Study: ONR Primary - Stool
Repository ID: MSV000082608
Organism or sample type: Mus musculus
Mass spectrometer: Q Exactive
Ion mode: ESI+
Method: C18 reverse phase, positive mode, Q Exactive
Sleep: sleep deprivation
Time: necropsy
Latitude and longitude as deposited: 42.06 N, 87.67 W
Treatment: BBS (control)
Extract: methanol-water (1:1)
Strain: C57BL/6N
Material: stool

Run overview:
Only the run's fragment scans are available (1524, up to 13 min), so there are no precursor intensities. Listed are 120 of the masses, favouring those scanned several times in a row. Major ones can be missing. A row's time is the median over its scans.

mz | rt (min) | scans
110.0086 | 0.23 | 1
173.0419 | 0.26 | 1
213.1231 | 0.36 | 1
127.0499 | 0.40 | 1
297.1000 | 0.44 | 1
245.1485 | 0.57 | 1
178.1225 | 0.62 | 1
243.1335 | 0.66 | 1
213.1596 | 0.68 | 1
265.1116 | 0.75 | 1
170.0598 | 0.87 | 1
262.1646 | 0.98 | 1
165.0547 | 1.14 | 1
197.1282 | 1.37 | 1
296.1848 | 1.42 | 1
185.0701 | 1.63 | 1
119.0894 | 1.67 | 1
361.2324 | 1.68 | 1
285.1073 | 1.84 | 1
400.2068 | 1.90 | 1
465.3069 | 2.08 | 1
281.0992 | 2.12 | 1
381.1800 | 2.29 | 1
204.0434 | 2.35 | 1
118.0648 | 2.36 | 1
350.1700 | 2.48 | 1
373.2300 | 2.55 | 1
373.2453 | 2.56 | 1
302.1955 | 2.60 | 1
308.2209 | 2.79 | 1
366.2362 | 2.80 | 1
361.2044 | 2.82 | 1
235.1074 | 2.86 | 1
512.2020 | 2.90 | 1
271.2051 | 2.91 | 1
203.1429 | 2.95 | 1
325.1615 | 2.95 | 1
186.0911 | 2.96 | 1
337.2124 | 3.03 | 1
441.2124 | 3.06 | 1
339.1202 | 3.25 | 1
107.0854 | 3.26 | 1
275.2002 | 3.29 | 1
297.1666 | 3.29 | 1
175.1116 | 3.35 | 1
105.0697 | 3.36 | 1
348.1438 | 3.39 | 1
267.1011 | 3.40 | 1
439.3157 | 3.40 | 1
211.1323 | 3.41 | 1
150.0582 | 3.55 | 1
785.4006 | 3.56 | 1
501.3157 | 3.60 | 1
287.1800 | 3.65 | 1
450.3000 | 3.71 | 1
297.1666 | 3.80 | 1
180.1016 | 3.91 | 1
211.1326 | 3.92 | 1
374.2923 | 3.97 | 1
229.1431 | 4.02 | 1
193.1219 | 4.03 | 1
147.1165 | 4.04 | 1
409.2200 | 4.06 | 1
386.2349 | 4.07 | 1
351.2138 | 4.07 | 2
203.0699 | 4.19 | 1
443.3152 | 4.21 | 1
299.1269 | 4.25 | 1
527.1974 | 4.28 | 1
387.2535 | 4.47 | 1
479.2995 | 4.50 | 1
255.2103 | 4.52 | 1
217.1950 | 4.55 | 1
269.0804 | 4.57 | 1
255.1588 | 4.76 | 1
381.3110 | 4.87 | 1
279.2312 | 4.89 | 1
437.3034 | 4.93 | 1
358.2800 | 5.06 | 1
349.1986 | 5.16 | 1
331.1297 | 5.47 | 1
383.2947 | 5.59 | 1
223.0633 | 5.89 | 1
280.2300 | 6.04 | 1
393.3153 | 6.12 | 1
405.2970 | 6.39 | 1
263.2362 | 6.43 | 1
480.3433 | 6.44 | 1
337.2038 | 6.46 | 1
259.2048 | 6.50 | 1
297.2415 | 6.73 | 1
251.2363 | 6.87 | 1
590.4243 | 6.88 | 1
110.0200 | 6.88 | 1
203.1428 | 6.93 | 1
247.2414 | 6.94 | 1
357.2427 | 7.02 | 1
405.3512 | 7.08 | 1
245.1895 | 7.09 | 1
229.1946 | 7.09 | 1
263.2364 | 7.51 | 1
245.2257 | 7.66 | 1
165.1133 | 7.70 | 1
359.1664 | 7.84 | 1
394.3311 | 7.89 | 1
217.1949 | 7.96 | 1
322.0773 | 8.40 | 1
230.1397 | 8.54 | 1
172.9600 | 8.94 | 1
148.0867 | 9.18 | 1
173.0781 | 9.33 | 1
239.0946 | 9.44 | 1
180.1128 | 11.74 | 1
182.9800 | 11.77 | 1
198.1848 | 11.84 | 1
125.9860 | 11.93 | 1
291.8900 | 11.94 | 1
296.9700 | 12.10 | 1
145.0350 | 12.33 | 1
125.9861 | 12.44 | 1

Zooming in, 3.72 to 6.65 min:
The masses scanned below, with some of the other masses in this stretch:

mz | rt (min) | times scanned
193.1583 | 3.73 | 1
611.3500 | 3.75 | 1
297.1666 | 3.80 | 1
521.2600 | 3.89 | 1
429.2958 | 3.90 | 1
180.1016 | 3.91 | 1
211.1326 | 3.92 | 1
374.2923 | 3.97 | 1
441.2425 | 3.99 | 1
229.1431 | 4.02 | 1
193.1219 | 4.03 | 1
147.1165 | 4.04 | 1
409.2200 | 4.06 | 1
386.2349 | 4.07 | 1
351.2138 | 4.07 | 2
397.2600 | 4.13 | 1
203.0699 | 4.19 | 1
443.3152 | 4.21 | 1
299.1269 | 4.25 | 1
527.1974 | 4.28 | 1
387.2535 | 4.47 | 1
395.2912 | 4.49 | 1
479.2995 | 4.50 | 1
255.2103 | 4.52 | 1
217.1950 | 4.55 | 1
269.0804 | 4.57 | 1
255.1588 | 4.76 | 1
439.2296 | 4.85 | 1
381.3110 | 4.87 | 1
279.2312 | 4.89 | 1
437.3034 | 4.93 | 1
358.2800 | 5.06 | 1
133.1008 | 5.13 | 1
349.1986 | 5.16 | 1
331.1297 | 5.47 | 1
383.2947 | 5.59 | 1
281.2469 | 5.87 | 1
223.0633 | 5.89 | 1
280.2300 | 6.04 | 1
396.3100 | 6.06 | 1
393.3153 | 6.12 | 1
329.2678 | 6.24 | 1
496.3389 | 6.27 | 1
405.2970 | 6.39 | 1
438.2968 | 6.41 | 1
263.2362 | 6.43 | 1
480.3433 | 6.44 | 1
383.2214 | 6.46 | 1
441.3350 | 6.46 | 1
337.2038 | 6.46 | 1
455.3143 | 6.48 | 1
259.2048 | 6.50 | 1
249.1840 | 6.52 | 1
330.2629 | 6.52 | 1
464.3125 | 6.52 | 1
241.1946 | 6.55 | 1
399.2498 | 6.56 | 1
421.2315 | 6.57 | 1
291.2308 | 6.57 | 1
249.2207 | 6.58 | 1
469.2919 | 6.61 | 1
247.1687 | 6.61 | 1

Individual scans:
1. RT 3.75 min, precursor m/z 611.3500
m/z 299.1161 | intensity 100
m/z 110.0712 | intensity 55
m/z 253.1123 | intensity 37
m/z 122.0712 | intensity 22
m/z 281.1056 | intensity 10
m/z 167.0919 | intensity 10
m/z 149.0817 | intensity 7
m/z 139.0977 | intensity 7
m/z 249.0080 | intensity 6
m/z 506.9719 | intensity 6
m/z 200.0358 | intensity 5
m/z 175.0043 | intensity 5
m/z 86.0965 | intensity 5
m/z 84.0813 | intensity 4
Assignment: Fragments with one fitting formula: 139.0977 C6H11N4+, 122.0712 C6H8N3+, 110.0712 C5H8N3+.

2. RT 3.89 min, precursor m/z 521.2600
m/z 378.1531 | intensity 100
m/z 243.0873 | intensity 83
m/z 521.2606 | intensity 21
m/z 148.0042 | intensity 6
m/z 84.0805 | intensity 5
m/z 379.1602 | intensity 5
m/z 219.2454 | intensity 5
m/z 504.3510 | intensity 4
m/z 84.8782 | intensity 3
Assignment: Ranked ion formulas (unconfirmed): C25H37N4O8+, score 0.10. Fragments with one fitting formula: 84.0805 C5H10N+.

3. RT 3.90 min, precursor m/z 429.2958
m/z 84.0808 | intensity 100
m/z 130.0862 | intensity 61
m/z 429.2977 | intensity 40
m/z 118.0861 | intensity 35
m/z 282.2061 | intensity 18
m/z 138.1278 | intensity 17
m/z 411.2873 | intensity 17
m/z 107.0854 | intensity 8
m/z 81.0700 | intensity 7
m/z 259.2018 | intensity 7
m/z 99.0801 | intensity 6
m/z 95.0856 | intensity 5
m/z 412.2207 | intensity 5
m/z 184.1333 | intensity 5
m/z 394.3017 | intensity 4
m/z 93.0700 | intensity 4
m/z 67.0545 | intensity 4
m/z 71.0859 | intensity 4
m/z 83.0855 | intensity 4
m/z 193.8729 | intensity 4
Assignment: Ranked ion formulas (unconfirmed): C22H41N2O6+, score 0.77. The first would be C22H40N2O6 as [M+H]+. If C22H41N2O6+: fragments: 282.2061 C16H28NO3+, 259.2018 C13H27N2O3+, 184.1333 C10H18NO2+, 138.1278 C9H16N+, 130.0862 C6H12NO2+, 118.0861 C5H12NO2+, 107.0854 C8H11+, 99.0801 C6H11O+, 95.0856 C7H11+, 93.0700 C7H9+, 84.0808 C5H10N+, 81.0700 C6H9+.

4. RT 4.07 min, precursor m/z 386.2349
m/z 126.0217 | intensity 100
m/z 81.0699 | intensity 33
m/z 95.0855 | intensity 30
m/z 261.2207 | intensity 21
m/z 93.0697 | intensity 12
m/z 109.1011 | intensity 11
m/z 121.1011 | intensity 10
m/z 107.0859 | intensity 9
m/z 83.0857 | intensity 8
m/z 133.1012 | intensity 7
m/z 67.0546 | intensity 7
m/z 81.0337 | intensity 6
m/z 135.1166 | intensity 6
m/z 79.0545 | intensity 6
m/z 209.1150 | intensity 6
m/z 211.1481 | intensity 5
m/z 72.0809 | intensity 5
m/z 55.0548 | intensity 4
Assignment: Tentatively the lipid FA 18:3 amide of taurine (C20H35NO4S, [M+H]+). (p = 0.77).
Peaks: 55.0548 C4H7+; 67.0546 C5H7+; 72.0809 C4H10N+; 79.0545 C6H7+; 81.0337 C5H5O+; 81.0699 C6H9+; 83.0857 C6H11+; 93.0697 C7H9+; 95.0855 C7H11+; 107.0859 C8H11+; 109.1011 C8H13+; 121.1011 C9H13+; 126.0217 C2H8NO3S+; 133.1012 C10H13+; 135.1166 C10H15+; 211.1481 C16H19+; 261.2207 C18H29O+

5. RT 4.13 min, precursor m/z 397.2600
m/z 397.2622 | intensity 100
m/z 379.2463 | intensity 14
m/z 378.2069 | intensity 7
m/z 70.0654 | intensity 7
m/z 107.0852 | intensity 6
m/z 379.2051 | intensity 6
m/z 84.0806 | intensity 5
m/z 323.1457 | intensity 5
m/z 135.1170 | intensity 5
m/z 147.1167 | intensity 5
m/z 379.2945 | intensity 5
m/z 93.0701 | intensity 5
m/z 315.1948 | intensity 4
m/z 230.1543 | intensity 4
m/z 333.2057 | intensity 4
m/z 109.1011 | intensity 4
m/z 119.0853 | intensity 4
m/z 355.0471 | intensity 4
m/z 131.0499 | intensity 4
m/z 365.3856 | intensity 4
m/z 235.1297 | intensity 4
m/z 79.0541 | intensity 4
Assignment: Fragments with one fitting formula: 147.1167 C11H15+, 135.1170 C10H15+, 119.0853 C9H11+, 109.1011 C8H13+, 107.0852 C8H11+, 93.0701 C7H9+, 84.0806 C5H10N+, 79.0541 C6H7+, 70.0654 C4H8N+.

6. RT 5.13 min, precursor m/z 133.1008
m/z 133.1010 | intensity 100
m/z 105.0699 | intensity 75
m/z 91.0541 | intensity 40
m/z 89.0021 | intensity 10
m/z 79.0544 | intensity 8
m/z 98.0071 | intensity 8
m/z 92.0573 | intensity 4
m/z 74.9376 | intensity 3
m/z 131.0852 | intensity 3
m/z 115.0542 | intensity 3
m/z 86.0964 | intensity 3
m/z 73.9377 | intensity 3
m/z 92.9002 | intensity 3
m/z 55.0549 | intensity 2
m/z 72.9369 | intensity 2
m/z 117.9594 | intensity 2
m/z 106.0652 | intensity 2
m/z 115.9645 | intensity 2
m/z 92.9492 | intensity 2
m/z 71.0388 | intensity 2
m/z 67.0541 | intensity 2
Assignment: Ion C10H13+, likely [M+H-H2O]+ of C10H14O; structure open. This scan alone may not settle the call. (p = 0.80).
Peaks: 79.0544 C6H7+; 91.0541 C7H7+; 105.0699 C8H9+; 133.1010 precursor

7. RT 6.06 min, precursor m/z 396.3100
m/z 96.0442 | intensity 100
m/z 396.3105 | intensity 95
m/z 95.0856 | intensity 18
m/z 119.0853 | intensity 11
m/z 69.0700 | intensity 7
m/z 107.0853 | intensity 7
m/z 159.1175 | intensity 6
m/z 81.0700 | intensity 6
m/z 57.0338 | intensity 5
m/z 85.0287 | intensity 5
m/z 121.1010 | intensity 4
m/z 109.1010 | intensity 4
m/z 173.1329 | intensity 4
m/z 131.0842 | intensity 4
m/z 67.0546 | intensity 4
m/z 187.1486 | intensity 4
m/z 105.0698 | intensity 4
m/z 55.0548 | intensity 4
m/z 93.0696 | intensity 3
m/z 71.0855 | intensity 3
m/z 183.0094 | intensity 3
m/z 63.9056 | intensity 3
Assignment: Ion formula probably C23H42NO4+. (p = 0.54).
Peaks: 57.0338 C3H5O+; 67.0546 C5H7+; 69.0700 C5H9+; 81.0700 C6H9+; 85.0287 C4H5O2+; 95.0856 C7H11+; 96.0442 C5H6NO+; 107.0853 C8H11+; 109.1010 C8H13+; 119.0853 C9H11+; 121.1010 C9H13+; 159.1175 C12H15+; 173.1329 C13H17+; 396.3105 precursor

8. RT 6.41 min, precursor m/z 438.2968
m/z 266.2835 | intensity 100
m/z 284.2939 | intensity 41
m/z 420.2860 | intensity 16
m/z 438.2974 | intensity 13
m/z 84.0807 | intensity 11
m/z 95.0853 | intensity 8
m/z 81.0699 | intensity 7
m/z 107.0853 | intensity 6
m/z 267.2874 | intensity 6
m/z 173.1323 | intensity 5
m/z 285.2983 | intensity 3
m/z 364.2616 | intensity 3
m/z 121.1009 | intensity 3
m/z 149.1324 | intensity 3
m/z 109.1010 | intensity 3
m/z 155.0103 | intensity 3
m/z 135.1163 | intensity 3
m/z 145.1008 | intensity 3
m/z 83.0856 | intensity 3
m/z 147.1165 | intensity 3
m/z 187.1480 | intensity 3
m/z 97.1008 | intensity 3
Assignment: Level 3: C21H44NO6P | [M+H]+ | LPE O-16:1 or isomer. (ether lysophosphatidylethanolamine).
Peaks: 81.0699 C6H9+; 83.0856 C6H11+; 84.0807 C5H10N+; 95.0853 C7H11+; 97.1008 C7H13+; 155.0103 C3H8O5P+; 266.2835 C18H36N+; 284.2939 C18H38NO+; 364.2616 C18H39NO4P+; 420.2860 C21H43NO5P+; 438.2974 precursor

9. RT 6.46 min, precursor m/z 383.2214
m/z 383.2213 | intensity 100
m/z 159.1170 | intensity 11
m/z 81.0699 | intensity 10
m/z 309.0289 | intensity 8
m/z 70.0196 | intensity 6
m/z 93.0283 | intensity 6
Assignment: Ion formula probably C24H31O4+. (p = 0.61).
Ranked candidates for C24H32O5 [M+H-H2O]+: Marinobufagenin, CC12CCC(O)CC1(O)CCC1C2CCC2(C)C(c3ccc(=O)oc3)CC3OC312 0.11; not listed 0.89
Peaks: 81.0699 C6H9+; 159.1170 C12H15+; 383.2213 precursor

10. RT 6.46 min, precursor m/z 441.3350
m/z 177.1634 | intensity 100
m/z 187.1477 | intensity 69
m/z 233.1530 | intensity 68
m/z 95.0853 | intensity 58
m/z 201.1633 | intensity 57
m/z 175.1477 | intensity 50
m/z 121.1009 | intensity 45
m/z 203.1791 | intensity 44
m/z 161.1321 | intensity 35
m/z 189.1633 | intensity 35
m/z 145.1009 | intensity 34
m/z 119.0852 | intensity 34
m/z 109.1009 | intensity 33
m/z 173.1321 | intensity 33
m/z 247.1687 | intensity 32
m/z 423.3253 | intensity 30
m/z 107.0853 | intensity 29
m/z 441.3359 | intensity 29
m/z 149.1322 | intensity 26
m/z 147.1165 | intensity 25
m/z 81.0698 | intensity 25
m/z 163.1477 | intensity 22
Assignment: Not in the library, but it fragments like Betulonic acid (C=C(C)C1CCC2(C(=O)O)CCC3(C)C(CCC4C5(C)CCC(=O)C(C)(C)C5CCC43C)C12) offset by -14.0157 = -CH2. Likely C29H44O3, observed as [M+H]+. Likely change: one CH2 fewer (demethylated form or lower homolog). The link is tentative.
Peaks: 81.0698 C6H9+; 95.0853 C7H11+; 107.0853 C8H11+; 109.1009 C8H13+; 119.0852 C9H11+; 121.1009 C9H13+; 145.1009 C11H13+; 147.1165 C11H15+; 149.1322 C11H17+; 161.1321 C12H17+; 163.1477 C12H19+; 173.1321 C13H17+; 175.1477 C13H19+; 177.1634 C13H21+; 187.1477 C14H19+; 189.1633 C14H21+; 201.1633 C15H21+; 203.1791 C15H23+; 233.1530 C15H21O2+; 423.3253 C29H43O2+; 441.3359 precursor

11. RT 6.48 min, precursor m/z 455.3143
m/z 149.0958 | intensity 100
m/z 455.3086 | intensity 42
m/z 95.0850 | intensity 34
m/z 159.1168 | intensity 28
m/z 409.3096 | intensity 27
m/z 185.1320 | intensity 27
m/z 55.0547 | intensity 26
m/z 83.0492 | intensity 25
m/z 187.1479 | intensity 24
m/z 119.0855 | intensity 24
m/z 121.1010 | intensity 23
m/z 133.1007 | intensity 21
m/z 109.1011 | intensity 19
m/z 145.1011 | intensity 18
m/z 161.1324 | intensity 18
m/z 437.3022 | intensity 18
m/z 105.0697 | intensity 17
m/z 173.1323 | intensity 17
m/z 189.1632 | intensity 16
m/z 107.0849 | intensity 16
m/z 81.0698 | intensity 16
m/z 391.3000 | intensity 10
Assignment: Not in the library, but it fragments like a known compound (CC1(C(=O)O)CCC2(C)CCC3(C)C(=C2C1)CC(=O)C1C2(C)CCC(=O)C(C)(C)C2CCC13C) offset by -14.0157 = -CH2. That gives C29H42O4 ([M+H]+). Treat the relationship as a lead only.
Peaks: 55.0547 C4H7+; 81.0698 C6H9+; 83.0492 C5H7O+; 95.0850 C7H11+; 105.0697 C8H9+; 107.0849 C8H11+; 109.1011 C8H13+; 119.0855 C9H11+; 121.1010 C9H13+; 133.1007 C10H13+; 145.1011 C11H13+; 149.0958 C10H13O+; 159.1168 C12H15+; 161.1324 C12H17+; 173.1323 C13H17+; 185.1320 C14H17+; 187.1479 C14H19+; 189.1632 C14H21+; 409.3096 C28H41O2+

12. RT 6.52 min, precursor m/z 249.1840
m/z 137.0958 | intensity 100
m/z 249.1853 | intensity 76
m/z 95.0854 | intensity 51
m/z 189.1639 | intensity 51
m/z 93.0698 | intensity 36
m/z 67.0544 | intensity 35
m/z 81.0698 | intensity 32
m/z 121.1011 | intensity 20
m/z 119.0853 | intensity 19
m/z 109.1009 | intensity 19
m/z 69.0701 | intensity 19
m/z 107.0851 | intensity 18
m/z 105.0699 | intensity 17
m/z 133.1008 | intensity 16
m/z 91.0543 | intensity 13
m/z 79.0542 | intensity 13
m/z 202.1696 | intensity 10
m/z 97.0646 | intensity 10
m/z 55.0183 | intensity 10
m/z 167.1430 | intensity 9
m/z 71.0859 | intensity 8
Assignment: Ion formula C16H25O2+; adduct and structure open. (p = 1.00).
Peaks: 55.0183 C3H3O+; 67.0544 C5H7+; 69.0701 C5H9+; 71.0859 C5H11+; 79.0542 C6H7+; 81.0698 C6H9+; 91.0543 C7H7+; 93.0698 C7H9+; 95.0854 C7H11+; 97.0646 C6H9O+; 105.0699 C8H9+; 107.0851 C8H11+; 109.1009 C8H13+; 119.0853 C9H11+; 121.1011 C9H13+; 133.1008 C10H13+; 137.0958 C9H13O+; 167.1430 C11H19O+; 189.1639 C14H21+; 249.1853 precursor

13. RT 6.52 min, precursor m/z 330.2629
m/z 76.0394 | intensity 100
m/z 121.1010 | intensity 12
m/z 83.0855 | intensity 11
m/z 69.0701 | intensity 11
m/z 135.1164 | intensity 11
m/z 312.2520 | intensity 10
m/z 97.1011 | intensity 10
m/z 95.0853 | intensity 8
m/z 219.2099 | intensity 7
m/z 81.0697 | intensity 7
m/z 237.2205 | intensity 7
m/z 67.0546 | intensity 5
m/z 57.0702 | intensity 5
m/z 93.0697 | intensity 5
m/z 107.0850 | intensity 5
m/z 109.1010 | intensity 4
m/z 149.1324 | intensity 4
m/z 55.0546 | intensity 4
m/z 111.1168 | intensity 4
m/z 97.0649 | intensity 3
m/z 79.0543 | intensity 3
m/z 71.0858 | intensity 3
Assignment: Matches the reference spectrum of 3-hydroxyhexadecanoyl glycine. Formula C18H35NO4, ion [M+H]+, structure CCCCCCCCCCCCCC(O)CC(=O)NCC(=O)O. Chain, branch and double-bond positions are not determined. Compound class: Organic acids and derivatives / Carboxylic acids and derivatives.
Peaks: 55.0546 C4H7+; 57.0702 C4H9+; 67.0546 C5H7+; 69.0701 C5H9+; 71.0858 C5H11+; 76.0394 C2H6NO2+; 79.0543 C6H7+; 81.0697 C6H9+; 83.0855 C6H11+; 93.0697 C7H9+; 95.0853 C7H11+; 97.0649 C6H9O+; 97.1011 C7H13+; 107.0850 C8H11+; 109.1010 C8H13+; 111.1168 C8H15+; 121.1010 C9H13+; 135.1164 C10H15+; 149.1324 C11H17+; 219.2099 C16H27+; 237.2205 C16H29O+; 312.2520 C18H34NO3+

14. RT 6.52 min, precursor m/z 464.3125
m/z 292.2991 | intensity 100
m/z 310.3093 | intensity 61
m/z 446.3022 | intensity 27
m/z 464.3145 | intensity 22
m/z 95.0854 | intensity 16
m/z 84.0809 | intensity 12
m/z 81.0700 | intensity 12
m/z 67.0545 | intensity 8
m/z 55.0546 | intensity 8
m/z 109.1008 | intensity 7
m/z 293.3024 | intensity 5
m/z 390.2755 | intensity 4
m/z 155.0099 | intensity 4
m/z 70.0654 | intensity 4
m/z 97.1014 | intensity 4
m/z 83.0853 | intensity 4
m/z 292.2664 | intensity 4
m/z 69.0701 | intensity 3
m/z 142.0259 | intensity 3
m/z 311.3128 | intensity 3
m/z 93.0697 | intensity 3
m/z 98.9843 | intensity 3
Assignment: Ion C23H47NO6P+, likely [M+H]+ of C23H46NO6P; structure open. (p = 0.97). Class: Glycerophospholipids.
Ranked candidates for C23H46NO6P [M+H]+: CCCCCC=CCC=CCCCCCCCCNCCOP(=O)(O)OCC(O)CO (in silico) 0.13; not listed 0.87
Peaks: 55.0546 C4H7+; 67.0545 C5H7+; 81.0700 C6H9+; 84.0809 C5H10N+; 95.0854 C7H11+; 109.1008 C8H13+; 155.0099 C3H8O5P+; 292.2991 C20H38N+; 310.3093 C20H40NO+; 390.2755 C20H41NO4P+; 446.3022 C23H45NO5P+; 464.3145 precursor

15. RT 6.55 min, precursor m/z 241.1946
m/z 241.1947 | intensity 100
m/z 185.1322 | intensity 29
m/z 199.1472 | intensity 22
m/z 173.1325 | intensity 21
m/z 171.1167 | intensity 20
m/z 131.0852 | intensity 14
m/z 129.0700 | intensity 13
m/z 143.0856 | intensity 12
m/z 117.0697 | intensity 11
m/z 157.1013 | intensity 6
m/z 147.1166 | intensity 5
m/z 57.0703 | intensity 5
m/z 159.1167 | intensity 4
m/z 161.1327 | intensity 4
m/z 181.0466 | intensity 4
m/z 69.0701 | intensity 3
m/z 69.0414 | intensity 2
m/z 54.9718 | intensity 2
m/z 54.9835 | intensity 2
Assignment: Ion formula C18H25+; adduct and structure open. (p = 0.99).
Peaks: 57.0703 C4H9+; 69.0701 C5H9+; 117.0697 C9H9+; 129.0700 C10H9+; 131.0852 C10H11+; 143.0856 C11H11+; 147.1166 C11H15+; 157.1013 C12H13+; 159.1167 C12H15+; 161.1327 C12H17+; 171.1167 C13H15+; 173.1325 C13H17+; 185.1322 C14H17+; 199.1472 C15H19+; 241.1947 precursor

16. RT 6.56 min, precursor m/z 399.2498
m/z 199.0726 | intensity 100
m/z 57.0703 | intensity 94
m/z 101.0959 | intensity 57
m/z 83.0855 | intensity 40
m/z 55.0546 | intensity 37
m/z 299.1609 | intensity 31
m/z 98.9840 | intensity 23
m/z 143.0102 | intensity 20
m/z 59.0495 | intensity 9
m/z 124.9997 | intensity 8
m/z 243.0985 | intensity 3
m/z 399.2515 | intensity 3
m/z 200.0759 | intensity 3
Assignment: [M+H]+ of C18H39O7P: Tri(butoxyethyl)phosphate, CCCCOCCOP(=O)(OCCOCCCC)OCCOCCCC. (p = 0.97). Class: Organic phosphoric acids and derivatives.
Ranked candidates for C18H39O7P [M+H]+: Tri(butoxyethyl)phosphate, CCCCOCCOP(=O)(OCCOCCCC)OCCOCCCC 0.97; not listed 0.03
Peaks: 55.0546 C4H7+; 57.0703 C4H9+; 59.0495 C3H7O+; 83.0855 C6H11+; 98.9840 H4O4P+; 101.0959 C6H13O+; 124.9997 C2H6O4P+; 143.0102 C2H8O5P+; 199.0726 C6H16O5P+; 299.1609 C12H28O6P+; 399.2515 precursor

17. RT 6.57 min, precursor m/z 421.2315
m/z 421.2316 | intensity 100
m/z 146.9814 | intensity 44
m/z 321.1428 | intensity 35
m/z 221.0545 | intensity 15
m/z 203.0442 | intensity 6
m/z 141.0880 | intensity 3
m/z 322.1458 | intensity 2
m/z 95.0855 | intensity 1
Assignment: Comes out with scan 16, and the two masses fit one molecule, C18H39O7P, as [M+H]+ there and [M+Na]+ here. The ion is then C18H39NaO7P+.
Ranked candidates for C18H39O7P [M+Na]+: Tri(butoxyethyl)phosphate, CCCCOCCOP(=O)(OCCOCCCC)OCCOCCCC 0.17; not listed 0.83
Peaks: 141.0880 C6H14NaO2+; 146.9814 C2H5NaO4P+; 203.0442 C6H13NaO4P+; 221.0545 C6H15NaO5P+; 321.1428 C12H27NaO6P+; 421.2316 precursor

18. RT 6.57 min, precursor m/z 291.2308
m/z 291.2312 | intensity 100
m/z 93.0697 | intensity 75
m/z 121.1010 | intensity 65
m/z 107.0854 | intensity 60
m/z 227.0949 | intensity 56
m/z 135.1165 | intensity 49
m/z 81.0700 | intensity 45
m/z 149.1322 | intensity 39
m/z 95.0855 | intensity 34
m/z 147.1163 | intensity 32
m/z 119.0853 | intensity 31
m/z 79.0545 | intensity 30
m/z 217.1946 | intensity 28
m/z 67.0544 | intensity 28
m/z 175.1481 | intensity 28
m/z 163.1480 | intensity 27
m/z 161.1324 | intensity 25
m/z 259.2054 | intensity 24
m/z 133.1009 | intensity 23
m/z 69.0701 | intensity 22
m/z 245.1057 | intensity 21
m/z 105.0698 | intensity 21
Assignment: Ion formula C19H31O2+; adduct and structure open. (p = 1.00). Class: Fatty Acyls.
Peaks: 67.0544 C5H7+; 69.0701 C5H9+; 79.0545 C6H7+; 81.0700 C6H9+; 93.0697 C7H9+; 95.0855 C7H11+; 105.0698 C8H9+; 107.0854 C8H11+; 119.0853 C9H11+; 121.1010 C9H13+; 133.1009 C10H13+; 135.1165 C10H15+; 147.1163 C11H15+; 149.1322 C11H17+; 161.1324 C12H17+; 163.1480 C12H19+; 175.1481 C13H19+; 217.1946 C16H25+; 259.2054 C18H27O+; 291.2312 precursor

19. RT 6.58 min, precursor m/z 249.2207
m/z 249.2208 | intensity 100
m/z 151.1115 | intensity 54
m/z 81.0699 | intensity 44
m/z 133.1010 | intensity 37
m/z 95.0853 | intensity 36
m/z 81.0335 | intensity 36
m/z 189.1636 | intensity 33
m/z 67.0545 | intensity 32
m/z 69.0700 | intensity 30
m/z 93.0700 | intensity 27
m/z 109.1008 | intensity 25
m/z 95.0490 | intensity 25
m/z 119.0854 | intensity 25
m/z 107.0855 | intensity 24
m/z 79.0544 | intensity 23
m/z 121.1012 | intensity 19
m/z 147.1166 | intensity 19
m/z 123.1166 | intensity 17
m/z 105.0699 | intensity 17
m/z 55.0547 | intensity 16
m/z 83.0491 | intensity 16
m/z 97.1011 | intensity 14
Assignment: Ion formula C17H29O+; adduct and structure open. (p = 1.00).
Peaks: 55.0547 C4H7+; 67.0545 C5H7+; 69.0700 C5H9+; 79.0544 C6H7+; 81.0335 C5H5O+; 81.0699 C6H9+; 83.0491 C5H7O+; 93.0700 C7H9+; 95.0490 C6H7O+; 95.0853 C7H11+; 97.1011 C7H13+; 105.0699 C8H9+; 107.0855 C8H11+; 109.1008 C8H13+; 119.0854 C9H11+; 121.1012 C9H13+; 123.1166 C9H15+; 133.1010 C10H13+; 147.1166 C11H15+; 151.1115 C10H15O+; 189.1636 C14H21+; 249.2208 precursor

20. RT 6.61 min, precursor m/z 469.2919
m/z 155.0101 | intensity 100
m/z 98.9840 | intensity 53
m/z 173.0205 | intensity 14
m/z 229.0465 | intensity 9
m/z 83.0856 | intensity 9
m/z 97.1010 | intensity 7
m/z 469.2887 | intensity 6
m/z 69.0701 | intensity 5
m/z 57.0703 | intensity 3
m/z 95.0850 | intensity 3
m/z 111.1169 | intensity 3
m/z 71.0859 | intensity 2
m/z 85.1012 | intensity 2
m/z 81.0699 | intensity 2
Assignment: Lipid LPG O-16:1 (C22H45O8P, [M+H]+); chains and positions are not fixed. (p = 0.93).
Peaks: 69.0701 C5H9+; 83.0856 C6H11+; 97.1010 C7H13+; 98.9840 H4O4P+; 155.0101 C3H8O5P+; 173.0205 C3H10O6P+; 229.0465 C6H14O7P+; 469.2887 precursor

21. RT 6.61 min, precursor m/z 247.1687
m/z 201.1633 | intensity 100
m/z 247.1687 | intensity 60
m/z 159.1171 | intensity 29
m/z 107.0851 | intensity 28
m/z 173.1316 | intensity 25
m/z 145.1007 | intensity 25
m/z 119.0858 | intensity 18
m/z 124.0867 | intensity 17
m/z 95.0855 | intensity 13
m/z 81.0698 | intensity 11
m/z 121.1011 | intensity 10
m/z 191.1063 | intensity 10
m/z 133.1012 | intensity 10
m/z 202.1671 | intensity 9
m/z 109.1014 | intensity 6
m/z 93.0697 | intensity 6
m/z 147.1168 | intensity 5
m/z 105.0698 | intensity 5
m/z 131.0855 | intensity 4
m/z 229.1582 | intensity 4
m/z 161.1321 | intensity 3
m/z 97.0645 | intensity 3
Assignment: Ion formula C16H23O2+; adduct and structure open. (p = 1.00).
Ranked candidates for C16H22O2 [M+H]+: C=C1CCCC2(C)CC3OC(=O)C4(CC4)C3CC12 0.19; CC1=C2C3OC(=O)C(C)(C)C3CCC2(C)C=CC1 0.03; not listed 0.78
Peaks: 81.0698 C6H9+; 93.0697 C7H9+; 95.0855 C7H11+; 105.0698 C8H9+; 107.0851 C8H11+; 109.1014 C8H13+; 119.0858 C9H11+; 121.1011 C9H13+; 131.0855 C10H11+; 133.1012 C10H13+; 145.1007 C11H13+; 147.1168 C11H15+; 159.1171 C12H15+; 173.1316 C13H17+; 191.1063 C12H15O2+; 201.1633 C15H21+; 247.1687 precursor

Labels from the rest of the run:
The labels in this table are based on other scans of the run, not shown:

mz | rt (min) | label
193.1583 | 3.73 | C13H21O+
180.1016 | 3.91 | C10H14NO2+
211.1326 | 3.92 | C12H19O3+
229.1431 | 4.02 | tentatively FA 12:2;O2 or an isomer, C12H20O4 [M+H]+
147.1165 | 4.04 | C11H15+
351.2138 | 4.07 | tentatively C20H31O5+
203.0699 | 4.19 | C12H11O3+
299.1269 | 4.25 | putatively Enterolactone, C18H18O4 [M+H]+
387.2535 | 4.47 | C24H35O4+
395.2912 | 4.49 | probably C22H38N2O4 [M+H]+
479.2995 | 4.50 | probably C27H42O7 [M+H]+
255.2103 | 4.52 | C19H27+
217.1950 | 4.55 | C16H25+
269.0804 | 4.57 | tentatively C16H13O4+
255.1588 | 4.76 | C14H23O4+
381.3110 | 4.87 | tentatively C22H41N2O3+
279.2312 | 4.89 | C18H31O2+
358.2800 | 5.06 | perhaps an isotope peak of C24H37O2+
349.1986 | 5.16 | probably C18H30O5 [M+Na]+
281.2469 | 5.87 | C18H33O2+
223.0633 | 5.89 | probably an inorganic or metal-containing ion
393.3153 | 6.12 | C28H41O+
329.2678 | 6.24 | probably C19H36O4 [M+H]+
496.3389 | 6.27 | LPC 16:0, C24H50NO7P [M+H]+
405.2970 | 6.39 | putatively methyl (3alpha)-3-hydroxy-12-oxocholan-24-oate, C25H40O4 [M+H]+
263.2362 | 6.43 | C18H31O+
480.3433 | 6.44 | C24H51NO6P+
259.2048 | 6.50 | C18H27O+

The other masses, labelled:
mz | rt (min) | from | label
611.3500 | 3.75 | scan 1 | unknown
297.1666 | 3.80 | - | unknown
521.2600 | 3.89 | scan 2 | unknown
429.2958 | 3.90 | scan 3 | unknown
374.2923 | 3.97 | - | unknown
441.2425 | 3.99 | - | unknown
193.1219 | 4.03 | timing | probably [M+H-2H2O]+ of the molecule that gives 229.1431 (tentatively FA 12:2;O2 or an isomer)
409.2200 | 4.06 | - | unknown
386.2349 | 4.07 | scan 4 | tentatively FA 18:3 amide of taurine, C20H35NO4S [M+H]+
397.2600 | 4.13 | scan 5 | unknown
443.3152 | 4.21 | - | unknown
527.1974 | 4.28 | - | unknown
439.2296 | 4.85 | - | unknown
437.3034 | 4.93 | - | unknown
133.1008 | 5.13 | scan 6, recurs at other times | probably C10H14O [M+H-H2O]+ (perhaps background, or a peak's tail)
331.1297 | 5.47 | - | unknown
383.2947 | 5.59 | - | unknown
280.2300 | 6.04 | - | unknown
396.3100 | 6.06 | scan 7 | tentatively C23H42NO4+
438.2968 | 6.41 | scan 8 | tentatively LPE O-16:1 or an isomer, C21H44NO6P [M+H]+
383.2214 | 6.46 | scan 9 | tentatively C24H31O4+
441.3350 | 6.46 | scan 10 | probably C29H44O3 [M+H]+
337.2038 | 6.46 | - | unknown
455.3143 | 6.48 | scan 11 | probably C29H42O4 [M+H]+
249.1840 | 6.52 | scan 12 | C16H25O2+
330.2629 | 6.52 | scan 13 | putatively 3-hydroxyhexadecanoyl glycine or an isomer, C18H35NO4 [M+H]+
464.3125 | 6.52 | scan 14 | probably C23H46NO6P [M+H]+
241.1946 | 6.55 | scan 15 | C18H25+
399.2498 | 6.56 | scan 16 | Tri(butoxyethyl)phosphate, C18H39O7P [M+H]+, usually a lab contaminant
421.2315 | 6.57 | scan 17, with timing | probably [M+Na]+ of the molecule that gives 399.2498 (Tri(butoxyethyl)phosphate), usually a lab contaminant
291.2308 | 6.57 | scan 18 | C19H31O2+
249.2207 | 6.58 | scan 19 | C17H29O+
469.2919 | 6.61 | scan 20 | LPG O-16:1, C22H45O8P [M+H]+
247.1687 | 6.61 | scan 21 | C16H23O2+

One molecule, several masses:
- At 4.02 min, 2 masses probably come from one molecule, tentatively FA 12:2;O2 or an isomer (C12H20O4): 229.1431 [M+H]+ and 193.1219 [M+H-2H2O]+.
- At 6.56 min, 2 masses probably come from one molecule, Tri(butoxyethyl)phosphate (C18H39O7P), usually a lab contaminant: 399.2498 [M+H]+ and 421.2315 [M+Na]+.